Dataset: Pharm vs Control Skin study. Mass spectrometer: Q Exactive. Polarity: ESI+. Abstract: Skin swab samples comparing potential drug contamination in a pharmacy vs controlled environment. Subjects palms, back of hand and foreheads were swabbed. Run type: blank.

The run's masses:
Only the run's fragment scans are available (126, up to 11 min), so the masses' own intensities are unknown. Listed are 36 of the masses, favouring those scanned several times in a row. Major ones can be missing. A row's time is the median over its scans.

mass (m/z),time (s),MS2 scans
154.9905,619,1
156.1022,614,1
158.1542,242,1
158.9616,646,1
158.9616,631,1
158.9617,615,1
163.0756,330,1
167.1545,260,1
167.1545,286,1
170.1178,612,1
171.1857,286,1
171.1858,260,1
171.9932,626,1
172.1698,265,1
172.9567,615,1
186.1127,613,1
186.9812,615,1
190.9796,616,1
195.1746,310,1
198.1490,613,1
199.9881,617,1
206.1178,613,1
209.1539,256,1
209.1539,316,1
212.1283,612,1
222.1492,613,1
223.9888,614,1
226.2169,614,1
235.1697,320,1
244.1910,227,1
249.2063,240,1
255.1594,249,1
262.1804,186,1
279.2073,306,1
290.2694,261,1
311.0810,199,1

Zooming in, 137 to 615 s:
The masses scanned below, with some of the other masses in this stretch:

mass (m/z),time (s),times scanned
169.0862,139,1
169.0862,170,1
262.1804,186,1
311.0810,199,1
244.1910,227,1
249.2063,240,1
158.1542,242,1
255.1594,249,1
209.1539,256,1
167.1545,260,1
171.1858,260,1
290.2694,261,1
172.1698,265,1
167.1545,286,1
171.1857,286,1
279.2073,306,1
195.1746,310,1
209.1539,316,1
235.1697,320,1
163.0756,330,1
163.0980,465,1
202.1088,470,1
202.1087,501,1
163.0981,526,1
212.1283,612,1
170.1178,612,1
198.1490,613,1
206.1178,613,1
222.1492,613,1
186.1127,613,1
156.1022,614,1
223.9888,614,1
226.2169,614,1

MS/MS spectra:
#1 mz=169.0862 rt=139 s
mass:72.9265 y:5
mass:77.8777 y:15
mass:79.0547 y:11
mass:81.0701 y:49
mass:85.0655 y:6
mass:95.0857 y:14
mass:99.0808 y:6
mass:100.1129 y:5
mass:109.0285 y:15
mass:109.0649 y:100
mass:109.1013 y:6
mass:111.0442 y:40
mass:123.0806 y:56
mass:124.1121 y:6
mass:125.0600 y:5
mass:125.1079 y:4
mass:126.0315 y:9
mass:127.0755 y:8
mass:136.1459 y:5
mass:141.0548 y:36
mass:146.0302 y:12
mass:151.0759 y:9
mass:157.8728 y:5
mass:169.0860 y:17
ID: Ion C9H13O3+, likely [M+H]+ of C9H12O3; structure open. Confidence 0.79.
Fragment ions:
  m/z 169.0860 C9H13O3+ precursor
  m/z 151.0759 C9H11O2+
  m/z 141.0548 C7H9O3+
  m/z 127.0755 C7H11O2+
  m/z 125.0600 C7H9O2+
  m/z 123.0806 C8H11O+
  m/z 111.0442 C6H7O2+
  m/z 109.0649 C7H9O+
  m/z 109.0285 C6H5O2+
  m/z 99.0808 C6H11O+
  m/z 95.0857 C7H11+
  m/z 85.0655 C5H9O+
  m/z 81.0701 C6H9+
  m/z 79.0547 C6H7+
Structure candidates for C9H12O3 [M+H]+, most likely first:
  3-methyl-2-(3-oxobutyl)-2H-furan-5-one, CC(=O)CCC1OC(=O)C=C1C (0.24)
  CC(=O)CCC1=C(C)COC1=O (in silico) (0.08)
  3,5-dimethyl-5-(2-oxopropyl)furan-2-one, CC(=O)CC1(C)C=C(C)C(=O)O1 (0.05)
  2-(3-oxobutyl)cyclopentane-1,3-dione, CC(=O)CCC1C(=O)CCC1=O (0.03)
  not listed (0.60)

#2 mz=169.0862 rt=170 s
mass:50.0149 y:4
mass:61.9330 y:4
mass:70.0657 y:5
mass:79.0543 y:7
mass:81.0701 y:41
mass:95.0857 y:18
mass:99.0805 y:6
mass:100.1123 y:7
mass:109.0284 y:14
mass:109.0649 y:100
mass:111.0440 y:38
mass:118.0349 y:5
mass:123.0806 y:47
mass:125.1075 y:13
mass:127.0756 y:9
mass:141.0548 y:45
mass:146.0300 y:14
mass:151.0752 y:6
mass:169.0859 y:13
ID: Ion C9H13O3+, likely [M+H]+ of C9H12O3; structure open. Confidence 0.80.
Fragment ions:
  m/z 169.0859 C9H13O3+ precursor
  m/z 151.0752 C9H11O2+
  m/z 141.0548 C7H9O3+
  m/z 127.0756 C7H11O2+
  m/z 123.0806 C8H11O+
  m/z 111.0440 C6H7O2+
  m/z 109.0649 C7H9O+
  m/z 109.0284 C6H5O2+
  m/z 99.0805 C6H11O+
  m/z 95.0857 C7H11+
  m/z 81.0701 C6H9+
  m/z 79.0543 C6H7+
Structure candidates for C9H12O3 [M+H]+, most likely first:
  3-methyl-2-(3-oxobutyl)-2H-furan-5-one, CC(=O)CCC1OC(=O)C=C1C (0.24)
  CC(=O)CCC1=C(C)COC1=O (in silico) (0.08)
  3,5-dimethyl-5-(2-oxopropyl)furan-2-one, CC(=O)CC1(C)C=C(C)C(=O)O1 (0.05)
  2-(3-oxobutyl)cyclopentane-1,3-dione, CC(=O)CCC1C(=O)CCC1=O (0.03)
  not listed (0.60)

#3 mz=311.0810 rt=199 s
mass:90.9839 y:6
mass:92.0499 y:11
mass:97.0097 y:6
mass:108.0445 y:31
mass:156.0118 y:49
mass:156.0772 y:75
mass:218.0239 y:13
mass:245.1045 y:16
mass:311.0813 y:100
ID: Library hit: Sulfadimethoxine; C12H14N4O4S; [M+H]+; COc1cc(NS(=O)(=O)c2ccc(N)cc2)nc(OC)n1.
Fragment ions:
  m/z 311.0813 C12H15N4O4S+ precursor
  m/z 245.1045 C12H13N4O2+
  m/z 218.0239 C6H8N3O4S+
  m/z 156.0772 C6H10N3O2+
  m/z 156.0118 C6H6NO2S+
  m/z 108.0445 C6H6NO+

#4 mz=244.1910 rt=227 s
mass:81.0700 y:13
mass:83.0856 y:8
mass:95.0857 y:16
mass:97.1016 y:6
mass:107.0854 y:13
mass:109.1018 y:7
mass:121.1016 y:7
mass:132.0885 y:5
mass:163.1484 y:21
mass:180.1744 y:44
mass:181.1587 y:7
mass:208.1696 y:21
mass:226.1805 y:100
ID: Ion C13H26NO3+, likely [M+H]+ of C13H25NO3; structure open. Confidence 0.97. Class: Fatty Acyls.
Fragment ions:
  m/z 226.1805 C13H24NO2+
  m/z 208.1696 C13H22NO+
  m/z 181.1587 C12H21O+
  m/z 180.1744 C12H22N+
  m/z 163.1484 C12H19+
  m/z 121.1016 C9H13+
  m/z 109.1018 C8H13+
  m/z 107.0854 C8H11+
  m/z 97.1016 C7H13+
  m/z 95.0857 C7H11+
  m/z 83.0856 C6H11+
  m/z 81.0700 C6H9+
Structure candidates for C13H25NO3 [M+H]+, most likely first:
  13-amino-13-oxotridecanoic acid, NC(=O)CCCCCCCCCCCC(=O)O (in silico) (0.21)
  not listed (0.79)

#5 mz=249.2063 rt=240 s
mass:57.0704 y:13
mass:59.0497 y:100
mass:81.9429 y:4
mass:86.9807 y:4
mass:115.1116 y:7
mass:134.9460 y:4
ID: Ion C13H29O4+, likely [M+H]+ of C13H28O4; structure open. Confidence 0.98. Class: Organooxygen compounds.
Fragment ions:
  m/z 115.1116 C7H15O+
  m/z 59.0497 C3H7O+
  m/z 57.0704 C4H9+
Structure candidates for C13H28O4 [M+H]+, most likely first:
  Tri(propylene glycol) butyl ether, CCCCOCC(C)OCC(C)OCC(C)O (0.11)
  2-[2-(2-butoxypropoxy)propoxy]propan-1-ol, CCCCOC(C)COC(C)COC(C)CO (0.04)
  3-[3-(3-butoxypropoxy)propoxy]propan-1-ol, CCCCOCCCOCCCOCCCO (0.03)
  not listed (0.82)

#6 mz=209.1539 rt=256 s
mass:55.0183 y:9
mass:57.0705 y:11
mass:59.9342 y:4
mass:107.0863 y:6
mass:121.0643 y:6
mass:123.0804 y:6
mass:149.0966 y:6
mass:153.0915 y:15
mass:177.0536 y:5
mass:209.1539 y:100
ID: Composition C13H21O2+; not identified further. Confidence 0.99.
Fragment ions:
  m/z 209.1539 C13H21O2+ precursor
  m/z 153.0915 C9H13O2+
  m/z 149.0966 C10H13O+
  m/z 123.0804 C8H11O+
  m/z 121.0643 C8H9O+
  m/z 107.0863 C8H11+
  m/z 57.0705 C4H9+
  m/z 55.0183 C3H3O+
Structure candidates for C13H20O2 [M+H]+, most likely first:
  2-butyl-3,5,5-trimethylcyclohex-2-ene-1,4-dione, CCCCC1=C(C)C(=O)C(C)(C)CC1=O (0.06)
  3,5,5-trimethyl-2-(2-methylpropyl)cyclohex-2-ene-1,4-dione, CC1=C(CC(C)C)C(=O)CC(C)(C)C1=O (0.05)
  5,5-dimethyl-2-(3-methylbutylidene)cyclohexane-1,3-dione, CC(C)CC=C1C(=O)CC(C)(C)CC1=O (0.04)
  not listed (0.85)

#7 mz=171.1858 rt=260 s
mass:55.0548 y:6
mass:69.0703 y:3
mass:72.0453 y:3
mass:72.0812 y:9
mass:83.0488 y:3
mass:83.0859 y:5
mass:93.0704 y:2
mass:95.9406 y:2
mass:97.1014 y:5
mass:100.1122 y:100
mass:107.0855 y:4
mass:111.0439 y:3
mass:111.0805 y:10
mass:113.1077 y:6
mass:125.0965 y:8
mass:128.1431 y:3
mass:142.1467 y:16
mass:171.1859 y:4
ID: Composition C10H23N2+; not identified further. Confidence 1.00.
Fragment ions:
  m/z 171.1859 C10H23N2+ precursor
  m/z 113.1077 C6H13N2+
  m/z 100.1122 C6H14N+
  m/z 97.1014 C7H13+
  m/z 83.0859 C6H11+
  m/z 72.0812 C4H10N+
  m/z 55.0548 C4H7+

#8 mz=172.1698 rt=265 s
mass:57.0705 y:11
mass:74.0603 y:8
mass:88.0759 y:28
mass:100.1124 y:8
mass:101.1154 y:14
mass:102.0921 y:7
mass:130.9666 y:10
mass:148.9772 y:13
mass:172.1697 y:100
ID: Ion C10H22NO+, likely [M+H]+ of C10H21NO; structure open. Confidence 0.98. Class: Fatty Acyls.
Fragment ions:
  m/z 172.1697 C10H22NO+ precursor
  m/z 102.0921 C5H12NO+
  m/z 100.1124 C6H14N+
  m/z 88.0759 C4H10NO+
  m/z 74.0603 C3H8NO+
  m/z 57.0705 C4H9+
Structure candidates for C10H21NO [M+H]+, most likely first:
  Decanamide, CCCCCCCCCC(N)=O (0.43)
  N-pentylpentanamide, CCCCCNC(=O)CCCC (0.03)
  not listed (0.54)

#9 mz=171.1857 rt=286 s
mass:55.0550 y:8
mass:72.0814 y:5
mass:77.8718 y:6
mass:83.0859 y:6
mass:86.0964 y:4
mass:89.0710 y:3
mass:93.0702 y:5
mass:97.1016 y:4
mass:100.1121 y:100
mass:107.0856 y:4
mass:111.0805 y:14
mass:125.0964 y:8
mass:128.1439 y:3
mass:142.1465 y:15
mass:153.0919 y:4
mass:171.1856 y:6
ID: Composition C10H23N2+; not identified further. Confidence 1.00.
Fragment ions:
  m/z 171.1856 C10H23N2+ precursor
  m/z 100.1121 C6H14N+
  m/z 93.0702 C7H9+
  m/z 86.0964 C5H12N+
  m/z 83.0859 C6H11+
  m/z 72.0814 C4H10N+
  m/z 55.0550 C4H7+

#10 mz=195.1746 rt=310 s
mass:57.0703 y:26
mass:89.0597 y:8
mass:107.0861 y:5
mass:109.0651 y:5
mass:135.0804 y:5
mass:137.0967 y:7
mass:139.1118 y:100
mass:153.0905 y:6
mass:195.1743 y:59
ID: Composition C13H23O+; not identified further. Confidence 1.00.
Fragment ions:
  m/z 195.1743 C13H23O+ precursor
  m/z 139.1118 C9H15O+
  m/z 137.0967 C9H13O+
  m/z 109.0651 C7H9O+
  m/z 107.0861 C8H11+
  m/z 57.0703 C4H9+

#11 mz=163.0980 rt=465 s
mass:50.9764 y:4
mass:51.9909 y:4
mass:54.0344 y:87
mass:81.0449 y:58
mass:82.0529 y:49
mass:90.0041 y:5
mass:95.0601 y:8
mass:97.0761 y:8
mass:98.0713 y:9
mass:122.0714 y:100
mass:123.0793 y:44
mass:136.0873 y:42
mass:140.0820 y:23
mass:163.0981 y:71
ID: Composition C8H11N4+; not identified further. Confidence 1.00.
Fragment ions:
  m/z 163.0981 C8H11N4+ precursor
  m/z 136.0873 C7H10N3+
  m/z 123.0793 C6H9N3+•
  m/z 122.0714 C6H8N3+
  m/z 98.0713 C4H8N3+
  m/z 97.0761 C5H9N2+
  m/z 95.0601 C5H7N2+
  m/z 81.0449 C4H5N2+
  m/z 54.0344 C3H4N+

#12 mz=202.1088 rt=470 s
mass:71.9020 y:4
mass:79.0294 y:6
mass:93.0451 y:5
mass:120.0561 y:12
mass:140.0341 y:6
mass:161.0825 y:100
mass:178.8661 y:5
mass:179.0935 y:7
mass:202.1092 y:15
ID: Composition C10H12N5+; not identified further. Confidence 1.00.
Fragment ions:
  m/z 202.1092 C10H12N5+ precursor
  m/z 161.0825 C8H9N4+
  m/z 120.0561 C6H6N3+
  m/z 93.0451 C5H5N2+
  m/z 79.0294 C4H3N2+

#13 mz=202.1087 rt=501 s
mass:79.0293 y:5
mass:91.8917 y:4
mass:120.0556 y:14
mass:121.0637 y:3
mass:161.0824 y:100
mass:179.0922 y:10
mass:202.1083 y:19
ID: Composition C10H12N5+; not identified further. Confidence 1.00.
Fragment ions:
  m/z 202.1083 C10H12N5+ precursor
  m/z 161.0824 C8H9N4+
  m/z 120.0556 C6H6N3+
  m/z 79.0293 C4H3N2+

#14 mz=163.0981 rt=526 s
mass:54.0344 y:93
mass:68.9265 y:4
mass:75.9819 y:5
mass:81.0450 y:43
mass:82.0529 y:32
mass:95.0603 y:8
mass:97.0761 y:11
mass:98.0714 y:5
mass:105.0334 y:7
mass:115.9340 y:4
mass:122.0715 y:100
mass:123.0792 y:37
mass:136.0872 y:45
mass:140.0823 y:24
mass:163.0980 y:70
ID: Composition C8H11N4+; not identified further. Confidence 1.00.
Fragment ions:
  m/z 163.0980 C8H11N4+ precursor
  m/z 136.0872 C7H10N3+
  m/z 123.0792 C6H9N3+•
  m/z 122.0715 C6H8N3+
  m/z 98.0714 C4H8N3+
  m/z 97.0761 C5H9N2+
  m/z 95.0603 C5H7N2+
  m/z 81.0450 C4H5N2+
  m/z 54.0344 C3H4N+

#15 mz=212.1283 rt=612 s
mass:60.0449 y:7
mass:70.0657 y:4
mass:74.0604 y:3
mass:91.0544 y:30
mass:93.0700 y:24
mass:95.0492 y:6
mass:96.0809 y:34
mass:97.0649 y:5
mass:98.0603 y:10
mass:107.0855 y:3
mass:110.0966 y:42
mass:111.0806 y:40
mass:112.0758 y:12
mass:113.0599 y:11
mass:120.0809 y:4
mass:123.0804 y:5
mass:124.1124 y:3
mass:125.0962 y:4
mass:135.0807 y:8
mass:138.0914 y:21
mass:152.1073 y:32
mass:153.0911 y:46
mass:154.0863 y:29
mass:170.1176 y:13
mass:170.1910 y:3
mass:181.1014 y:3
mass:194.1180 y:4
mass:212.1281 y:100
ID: Composition C11H18NO3+; not identified further. Confidence 0.99.
Fragment ions:
  m/z 212.1281 C11H18NO3+ precursor
  m/z 194.1180 C11H16NO2+
  m/z 170.1176 C9H16NO2+
  m/z 154.0863 C8H12NO2+
  m/z 153.0911 C9H13O2+
  m/z 152.1073 C9H14NO+
  m/z 138.0914 C8H12NO+
  m/z 135.0807 C9H11O+
  m/z 125.0962 C8H13O+
  m/z 124.1124 C8H14N+
  m/z 123.0804 C8H11O+
  m/z 120.0809 C8H10N+
  m/z 113.0599 C6H9O2+
  m/z 112.0758 C6H10NO+
  m/z 111.0806 C7H11O+
  m/z 110.0966 C7H12N+
  m/z 107.0855 C8H11+
  m/z 98.0603 C5H8NO+
  m/z 97.0649 C6H9O+
  m/z 96.0809 C6H10N+
  m/z 95.0492 C6H7O+
  m/z 93.0700 C7H9+
  m/z 91.0544 C7H7+
  m/z 74.0604 C3H8NO+
  m/z 70.0657 C4H8N+
  m/z 60.0449 C2H6NO+

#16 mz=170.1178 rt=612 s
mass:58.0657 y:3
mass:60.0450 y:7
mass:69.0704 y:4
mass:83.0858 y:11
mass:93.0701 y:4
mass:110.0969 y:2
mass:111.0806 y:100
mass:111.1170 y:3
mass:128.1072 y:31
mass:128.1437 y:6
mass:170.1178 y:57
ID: Composition C9H16NO2+; not identified further. Confidence 1.00.
Fragment ions:
  m/z 170.1178 C9H16NO2+ precursor
  m/z 128.1072 C7H14NO+
  m/z 111.0806 C7H11O+
  m/z 83.0858 C6H11+
  m/z 69.0704 C5H9+
  m/z 60.0450 C2H6NO+

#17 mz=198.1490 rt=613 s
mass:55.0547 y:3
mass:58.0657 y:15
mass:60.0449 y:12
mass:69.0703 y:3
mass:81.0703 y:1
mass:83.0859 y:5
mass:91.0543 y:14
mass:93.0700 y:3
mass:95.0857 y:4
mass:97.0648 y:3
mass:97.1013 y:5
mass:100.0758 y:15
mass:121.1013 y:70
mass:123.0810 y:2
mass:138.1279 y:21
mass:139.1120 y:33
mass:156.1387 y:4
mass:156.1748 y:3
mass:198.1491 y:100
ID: Composition C11H20NO2+; not identified further. Confidence 1.00.
Fragment ions:
  m/z 198.1491 C11H20NO2+ precursor
  m/z 156.1387 C9H18NO+
  m/z 139.1120 C9H15O+
  m/z 138.1279 C9H16N+
  m/z 121.1013 C9H13+
  m/z 100.0758 C5H10NO+
  m/z 97.1013 C7H13+
  m/z 97.0648 C6H9O+
  m/z 95.0857 C7H11+
  m/z 91.0543 C7H7+
  m/z 83.0859 C6H11+
  m/z 69.0703 C5H9+
  m/z 60.0449 C2H6NO+
  m/z 58.0657 C3H8N+
Structure candidates for C11H19NO2 [M+H]+, most likely first:
  1-acetyl-2,2,6,6-tetramethylpiperidin-4-one, CC(=O)N1C(C)(C)CC(=O)CC1(C)C (0.16)
  N-[2-(4-oxocyclohexyl)propan-2-yl]acetamide, CC(=O)NC(C)(C)C1CCC(=O)CC1 (0.04)
  not listed (0.80)

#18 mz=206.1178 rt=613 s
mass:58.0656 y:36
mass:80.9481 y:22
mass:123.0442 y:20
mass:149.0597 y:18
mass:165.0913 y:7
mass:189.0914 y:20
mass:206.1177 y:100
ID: Composition C12H16NO2+; not identified further. Confidence 0.98.
Fragment ions:
  m/z 206.1177 C12H16NO2+ precursor
  m/z 189.0914 C12H13O2+
  m/z 165.0913 C10H13O2+
  m/z 149.0597 C9H9O2+
  m/z 123.0442 C7H7O2+
  m/z 58.0656 C3H8N+

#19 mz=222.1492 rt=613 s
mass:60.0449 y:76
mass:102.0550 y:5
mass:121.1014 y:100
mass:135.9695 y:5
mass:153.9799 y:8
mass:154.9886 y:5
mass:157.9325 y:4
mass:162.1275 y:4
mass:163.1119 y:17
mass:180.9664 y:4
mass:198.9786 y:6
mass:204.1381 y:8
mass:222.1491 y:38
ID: Composition C13H20NO2+; not identified further. Confidence 0.99.
Fragment ions:
  m/z 222.1491 C13H20NO2+ precursor
  m/z 204.1381 C13H18NO+
  m/z 163.1119 C11H15O+
  m/z 121.1014 C9H13+
  m/z 102.0550 C4H8NO2+
  m/z 60.0449 C2H6NO+

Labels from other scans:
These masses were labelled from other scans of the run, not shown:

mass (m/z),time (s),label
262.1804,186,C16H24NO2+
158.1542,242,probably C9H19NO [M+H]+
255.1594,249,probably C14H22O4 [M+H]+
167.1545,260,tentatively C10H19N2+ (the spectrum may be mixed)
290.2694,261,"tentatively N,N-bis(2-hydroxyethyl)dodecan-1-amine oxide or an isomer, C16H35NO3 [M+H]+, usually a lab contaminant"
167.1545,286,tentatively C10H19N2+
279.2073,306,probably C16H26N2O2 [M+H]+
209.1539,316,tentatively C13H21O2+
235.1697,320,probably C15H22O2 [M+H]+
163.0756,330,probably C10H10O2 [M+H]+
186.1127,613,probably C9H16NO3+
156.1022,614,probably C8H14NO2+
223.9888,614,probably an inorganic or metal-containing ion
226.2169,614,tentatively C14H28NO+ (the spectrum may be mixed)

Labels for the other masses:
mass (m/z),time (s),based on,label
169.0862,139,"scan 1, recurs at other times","probably C9H12O3 [M+H]+ (perhaps background, or a peak's tail)"
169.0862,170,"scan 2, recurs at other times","probably C9H12O3 [M+H]+ (perhaps background, or a peak's tail)"
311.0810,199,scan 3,"putatively Sulfadimethoxine, C12H14N4O4S [M+H]+, often an added standard"
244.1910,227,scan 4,probably C13H25NO3 [M+H]+
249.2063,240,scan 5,probably C13H28O4 [M+H]+
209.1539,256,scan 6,C13H21O2+
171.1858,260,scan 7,C10H23N2+
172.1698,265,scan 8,probably C10H21NO [M+H]+
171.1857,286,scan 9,C10H23N2+
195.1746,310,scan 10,C13H23O+
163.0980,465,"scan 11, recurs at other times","C8H11N4+ (perhaps background, or a peak's tail)"
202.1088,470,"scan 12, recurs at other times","C10H12N5+ (perhaps background, or a peak's tail)"
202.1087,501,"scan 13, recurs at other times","C10H12N5+ (perhaps background, or a peak's tail)"
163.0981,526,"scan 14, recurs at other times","C8H11N4+ (perhaps background, or a peak's tail)"
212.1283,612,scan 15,C11H18NO3+
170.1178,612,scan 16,C9H16NO2+
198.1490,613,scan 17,C11H20NO2+
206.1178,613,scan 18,C12H16NO2+
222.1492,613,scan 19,C13H20NO2+